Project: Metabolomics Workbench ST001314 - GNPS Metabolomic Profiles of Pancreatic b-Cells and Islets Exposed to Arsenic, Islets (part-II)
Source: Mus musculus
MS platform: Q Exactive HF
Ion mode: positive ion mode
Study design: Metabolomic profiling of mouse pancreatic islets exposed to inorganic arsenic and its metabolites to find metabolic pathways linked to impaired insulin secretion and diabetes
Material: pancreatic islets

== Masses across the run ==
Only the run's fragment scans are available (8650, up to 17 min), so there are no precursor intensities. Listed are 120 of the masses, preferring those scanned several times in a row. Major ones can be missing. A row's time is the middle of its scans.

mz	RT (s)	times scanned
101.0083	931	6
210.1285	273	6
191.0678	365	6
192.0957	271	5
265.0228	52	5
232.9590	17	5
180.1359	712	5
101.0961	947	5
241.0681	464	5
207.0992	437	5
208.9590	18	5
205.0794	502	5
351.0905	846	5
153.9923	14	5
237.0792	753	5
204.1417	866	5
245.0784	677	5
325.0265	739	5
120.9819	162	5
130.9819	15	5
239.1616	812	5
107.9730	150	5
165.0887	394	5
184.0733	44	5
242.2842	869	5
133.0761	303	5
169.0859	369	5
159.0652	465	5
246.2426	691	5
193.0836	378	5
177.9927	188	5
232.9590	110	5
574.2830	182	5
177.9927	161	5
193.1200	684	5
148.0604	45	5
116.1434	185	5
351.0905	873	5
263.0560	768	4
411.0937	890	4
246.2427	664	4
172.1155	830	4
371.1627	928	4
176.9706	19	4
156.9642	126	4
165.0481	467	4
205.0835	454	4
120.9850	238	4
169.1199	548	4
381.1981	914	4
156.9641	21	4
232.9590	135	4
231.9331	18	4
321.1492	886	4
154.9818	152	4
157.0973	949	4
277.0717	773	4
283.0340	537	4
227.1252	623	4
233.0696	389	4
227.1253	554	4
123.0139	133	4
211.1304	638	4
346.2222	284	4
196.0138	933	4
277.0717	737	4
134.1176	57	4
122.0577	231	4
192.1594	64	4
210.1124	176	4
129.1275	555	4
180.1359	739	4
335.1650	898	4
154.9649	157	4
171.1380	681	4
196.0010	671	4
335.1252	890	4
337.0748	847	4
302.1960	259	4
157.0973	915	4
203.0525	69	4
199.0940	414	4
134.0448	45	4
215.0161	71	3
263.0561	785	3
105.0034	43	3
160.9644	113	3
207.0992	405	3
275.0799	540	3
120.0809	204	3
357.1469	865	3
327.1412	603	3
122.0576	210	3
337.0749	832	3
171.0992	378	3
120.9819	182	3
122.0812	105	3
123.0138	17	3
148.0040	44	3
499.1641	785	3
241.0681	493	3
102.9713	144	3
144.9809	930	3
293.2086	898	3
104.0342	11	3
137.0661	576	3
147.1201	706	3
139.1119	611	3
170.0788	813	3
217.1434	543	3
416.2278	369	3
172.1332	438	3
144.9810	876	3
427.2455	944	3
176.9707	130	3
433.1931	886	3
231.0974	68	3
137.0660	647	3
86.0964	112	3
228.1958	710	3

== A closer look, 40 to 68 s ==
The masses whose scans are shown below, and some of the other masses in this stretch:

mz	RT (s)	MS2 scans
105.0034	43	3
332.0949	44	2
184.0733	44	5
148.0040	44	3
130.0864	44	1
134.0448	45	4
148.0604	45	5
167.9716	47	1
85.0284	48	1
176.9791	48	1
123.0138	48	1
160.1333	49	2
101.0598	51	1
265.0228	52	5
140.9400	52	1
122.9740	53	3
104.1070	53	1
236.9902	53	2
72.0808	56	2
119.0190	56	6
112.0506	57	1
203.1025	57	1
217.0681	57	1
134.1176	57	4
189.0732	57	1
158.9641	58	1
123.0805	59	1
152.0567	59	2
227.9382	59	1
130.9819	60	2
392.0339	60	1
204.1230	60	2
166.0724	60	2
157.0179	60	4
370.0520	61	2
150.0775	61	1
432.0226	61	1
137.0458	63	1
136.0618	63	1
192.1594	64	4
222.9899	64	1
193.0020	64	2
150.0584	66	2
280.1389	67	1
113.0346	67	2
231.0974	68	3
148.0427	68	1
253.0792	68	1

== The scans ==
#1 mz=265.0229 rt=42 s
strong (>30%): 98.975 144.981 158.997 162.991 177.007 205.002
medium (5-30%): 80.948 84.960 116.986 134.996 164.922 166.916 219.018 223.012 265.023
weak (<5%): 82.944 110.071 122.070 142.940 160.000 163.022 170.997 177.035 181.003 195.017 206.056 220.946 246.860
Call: Reads as calcium adduct ion (CaC7H13O8+).

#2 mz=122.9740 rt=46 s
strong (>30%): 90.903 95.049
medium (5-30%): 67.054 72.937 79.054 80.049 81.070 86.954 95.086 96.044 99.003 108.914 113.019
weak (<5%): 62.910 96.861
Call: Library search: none. No confident formula.

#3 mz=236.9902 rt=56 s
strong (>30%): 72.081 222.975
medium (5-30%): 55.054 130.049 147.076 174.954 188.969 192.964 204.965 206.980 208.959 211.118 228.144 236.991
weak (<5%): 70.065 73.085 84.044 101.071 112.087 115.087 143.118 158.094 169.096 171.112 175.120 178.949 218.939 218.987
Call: Reads as inorganic or metal-containing ion. This scan alone may not settle the call.

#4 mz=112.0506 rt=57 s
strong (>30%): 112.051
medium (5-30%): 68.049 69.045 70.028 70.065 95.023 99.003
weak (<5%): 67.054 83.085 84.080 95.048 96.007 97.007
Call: C4H6N3O+; most likely C4H5N3O as [M+H]+. No structure assigned.

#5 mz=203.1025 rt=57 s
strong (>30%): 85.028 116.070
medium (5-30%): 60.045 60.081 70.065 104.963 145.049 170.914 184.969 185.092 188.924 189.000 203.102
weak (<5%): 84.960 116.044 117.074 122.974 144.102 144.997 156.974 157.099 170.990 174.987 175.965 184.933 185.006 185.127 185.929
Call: [M+H]+ of C8H14N2O4; a weak lead is Ser-Pro, NC(CO)C(=O)N1CCCC1C(=O)O or something close to it. Class: Carboxylic acids and derivatives.
Fragment ions: 60.045 C2H6NO+; 60.081 C3H10N+; 70.065 C4H8N+; 85.028 C4H5O2+; 116.070 C5H10NO2+; 144.102 C7H14NO2+; 145.049 C6H9O4+; 185.092 C8H13N2O3+; 203.102 C8H15N2O4+ (precursor)

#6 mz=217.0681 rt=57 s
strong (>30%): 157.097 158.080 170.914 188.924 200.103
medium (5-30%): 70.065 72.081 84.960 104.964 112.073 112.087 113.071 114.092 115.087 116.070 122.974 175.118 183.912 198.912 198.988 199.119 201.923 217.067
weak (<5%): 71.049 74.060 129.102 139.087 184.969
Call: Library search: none. No confident formula.

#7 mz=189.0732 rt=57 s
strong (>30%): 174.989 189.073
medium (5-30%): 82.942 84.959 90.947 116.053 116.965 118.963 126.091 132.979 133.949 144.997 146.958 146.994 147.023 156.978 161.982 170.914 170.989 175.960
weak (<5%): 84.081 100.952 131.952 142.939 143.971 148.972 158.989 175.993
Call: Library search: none. No confident formula.

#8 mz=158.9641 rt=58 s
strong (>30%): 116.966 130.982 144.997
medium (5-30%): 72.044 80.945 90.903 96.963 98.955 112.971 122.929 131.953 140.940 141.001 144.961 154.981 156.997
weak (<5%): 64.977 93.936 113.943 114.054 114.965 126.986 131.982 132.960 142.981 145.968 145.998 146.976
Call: Reads as salt cluster ion.

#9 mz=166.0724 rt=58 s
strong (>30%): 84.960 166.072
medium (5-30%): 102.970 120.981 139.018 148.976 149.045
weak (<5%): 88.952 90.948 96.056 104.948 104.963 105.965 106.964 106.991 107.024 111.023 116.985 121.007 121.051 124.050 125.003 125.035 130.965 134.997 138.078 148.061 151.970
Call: Best ion formula, uncertain: C6H8N5O+. This spectrum alone may not be enough to confirm it. Much of the strong signal is not assigned to this ion.

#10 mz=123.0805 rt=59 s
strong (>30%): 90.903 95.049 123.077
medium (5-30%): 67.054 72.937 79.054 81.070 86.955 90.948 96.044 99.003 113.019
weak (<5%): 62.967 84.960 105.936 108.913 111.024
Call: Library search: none. No confident formula. Neutral losses: C2H4 to 95.049, C2H2O to 81.070.

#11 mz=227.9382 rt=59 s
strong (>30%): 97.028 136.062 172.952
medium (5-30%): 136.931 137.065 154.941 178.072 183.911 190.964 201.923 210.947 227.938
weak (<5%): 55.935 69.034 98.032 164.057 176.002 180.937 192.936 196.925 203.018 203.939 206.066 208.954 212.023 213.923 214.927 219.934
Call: Reads as inorganic or metal-containing ion.

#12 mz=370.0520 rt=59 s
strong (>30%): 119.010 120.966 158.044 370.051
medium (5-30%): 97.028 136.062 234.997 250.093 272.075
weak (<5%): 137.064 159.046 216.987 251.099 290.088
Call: Putatively adenosine 5'-monophosphate (C10H14N5O7P, [M+Na]+): Nc1ncnc2c1ncn2C1OC(COP(=O)(O)O)C(O)C1O.
Fragment ions: 97.028 C5H5O2+; 119.010 C5H4NaO2+; 136.062 C5H6N5+ protonated adenine; 158.044 C5H5N5Na+; 234.997 C5H9NaO7P+; 370.051 C10H14N5NaO7P+ (precursor)

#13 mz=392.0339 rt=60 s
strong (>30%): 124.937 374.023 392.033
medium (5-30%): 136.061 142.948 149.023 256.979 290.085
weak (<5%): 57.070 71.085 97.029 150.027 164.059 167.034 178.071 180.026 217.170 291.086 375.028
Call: Comes out with scan 12, and together they fit one molecule, C10H14N5O7P, as [M+Na]+ there and [M+2Na-H]+ here. Without that clue: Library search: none. No confident formula. Neutral losses: H2O to 374.023.

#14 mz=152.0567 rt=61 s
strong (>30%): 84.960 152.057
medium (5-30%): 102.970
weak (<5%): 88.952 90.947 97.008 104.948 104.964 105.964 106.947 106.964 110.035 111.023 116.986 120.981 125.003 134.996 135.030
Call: Best ion formula, uncertain: C5H6N5O+. This spectrum alone may not be enough to confirm it. Much of the strong signal is not assigned to this ion.

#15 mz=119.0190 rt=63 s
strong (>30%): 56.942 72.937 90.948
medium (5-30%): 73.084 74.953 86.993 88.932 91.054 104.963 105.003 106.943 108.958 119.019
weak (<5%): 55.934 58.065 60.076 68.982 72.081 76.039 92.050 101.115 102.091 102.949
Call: Reads as inorganic or metal-containing ion.

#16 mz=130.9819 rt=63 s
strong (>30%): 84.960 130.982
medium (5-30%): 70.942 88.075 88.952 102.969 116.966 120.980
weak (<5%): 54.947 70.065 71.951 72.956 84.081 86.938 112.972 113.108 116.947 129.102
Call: Reads as inorganic or metal-containing ion.

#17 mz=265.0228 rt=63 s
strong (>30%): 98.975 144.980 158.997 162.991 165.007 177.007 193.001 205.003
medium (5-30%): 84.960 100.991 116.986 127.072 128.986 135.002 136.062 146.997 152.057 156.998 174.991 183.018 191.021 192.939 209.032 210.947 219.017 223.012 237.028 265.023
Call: Reads as calcium adduct ion (CaC7H13O8+).

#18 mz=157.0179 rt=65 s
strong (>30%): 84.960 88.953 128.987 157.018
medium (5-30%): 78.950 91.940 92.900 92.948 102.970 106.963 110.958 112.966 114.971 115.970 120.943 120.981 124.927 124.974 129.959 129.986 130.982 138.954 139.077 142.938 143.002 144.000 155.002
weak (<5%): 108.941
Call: Reads as inorganic or metal-containing ion.

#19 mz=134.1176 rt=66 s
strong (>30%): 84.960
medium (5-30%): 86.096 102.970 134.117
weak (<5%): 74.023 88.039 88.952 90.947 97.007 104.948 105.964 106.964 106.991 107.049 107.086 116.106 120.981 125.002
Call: Composition C6H16NO2+; not identified further. Much of the strong signal is not assigned to this ion.

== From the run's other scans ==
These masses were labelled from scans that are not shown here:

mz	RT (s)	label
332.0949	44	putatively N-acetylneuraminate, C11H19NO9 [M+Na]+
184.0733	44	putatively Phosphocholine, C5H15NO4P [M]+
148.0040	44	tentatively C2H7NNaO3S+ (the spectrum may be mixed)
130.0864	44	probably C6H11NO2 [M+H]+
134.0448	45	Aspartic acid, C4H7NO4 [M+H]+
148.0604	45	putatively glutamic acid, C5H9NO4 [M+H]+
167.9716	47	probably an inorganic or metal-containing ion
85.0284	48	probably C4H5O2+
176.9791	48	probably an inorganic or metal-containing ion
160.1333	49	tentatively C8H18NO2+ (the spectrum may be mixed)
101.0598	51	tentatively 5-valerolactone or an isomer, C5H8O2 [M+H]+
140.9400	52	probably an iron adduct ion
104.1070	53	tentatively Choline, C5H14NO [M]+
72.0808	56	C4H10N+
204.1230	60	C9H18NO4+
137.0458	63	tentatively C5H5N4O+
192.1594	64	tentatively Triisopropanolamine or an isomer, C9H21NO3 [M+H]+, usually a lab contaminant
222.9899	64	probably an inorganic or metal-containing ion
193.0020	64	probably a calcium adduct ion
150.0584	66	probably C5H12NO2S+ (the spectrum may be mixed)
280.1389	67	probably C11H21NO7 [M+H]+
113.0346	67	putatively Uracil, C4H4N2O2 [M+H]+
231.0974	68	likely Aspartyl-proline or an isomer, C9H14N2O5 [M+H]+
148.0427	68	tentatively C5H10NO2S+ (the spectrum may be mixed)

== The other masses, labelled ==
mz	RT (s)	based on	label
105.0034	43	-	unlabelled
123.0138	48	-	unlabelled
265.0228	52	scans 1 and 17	probably a calcium adduct ion
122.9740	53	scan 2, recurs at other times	unlabelled (perhaps background, or a peak's tail)
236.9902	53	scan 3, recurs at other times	probably an inorganic or metal-containing ion (perhaps background, or a peak's tail)
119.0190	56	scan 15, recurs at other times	probably an inorganic or metal-containing ion (perhaps background, or a peak's tail)
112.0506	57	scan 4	probably C4H5N3O [M+H]+
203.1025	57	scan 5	tentatively Ser-Pro or an isomer, C8H14N2O4 [M+H]+
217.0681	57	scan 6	unlabelled
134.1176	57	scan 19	probably C6H16NO2+ (the spectrum may be mixed)
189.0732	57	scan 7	unlabelled
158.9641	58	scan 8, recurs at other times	probably a salt cluster ion (perhaps background, or a peak's tail)
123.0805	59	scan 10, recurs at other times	unlabelled (perhaps background, or a peak's tail)
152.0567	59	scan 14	tentatively C5H6N5O+ (the spectrum may be mixed)
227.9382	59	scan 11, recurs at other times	probably an inorganic or metal-containing ion (perhaps background, or a peak's tail)
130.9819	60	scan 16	probably an inorganic or metal-containing ion
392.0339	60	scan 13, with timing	probably [M+2Na-H]+ of the molecule that gives 370.0520 (putatively adenosine 5'-monophosphate)
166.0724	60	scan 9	tentatively C6H8N5O+ (the spectrum may be mixed)
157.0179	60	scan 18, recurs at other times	probably an inorganic or metal-containing ion (perhaps background, or a peak's tail)
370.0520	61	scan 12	putatively adenosine 5'-monophosphate, C10H14N5O7P [M+Na]+
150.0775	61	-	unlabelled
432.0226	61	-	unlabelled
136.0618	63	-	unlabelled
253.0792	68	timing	probably [M+Na]+ of the molecule that gives 231.0974 (likely Aspartyl-proline or an isomer)

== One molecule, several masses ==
- At 61 s, 2 masses probably come from one molecule, putatively adenosine 5'-monophosphate (C10H14N5O7P): 370.0520 [M+Na]+ and 392.0339 [M+2Na-H]+.
- At 68 s, 2 masses probably come from one molecule, likely Aspartyl-proline or an isomer (C9H14N2O5): 231.0974 [M+H]+ and 253.0792 [M+Na]+.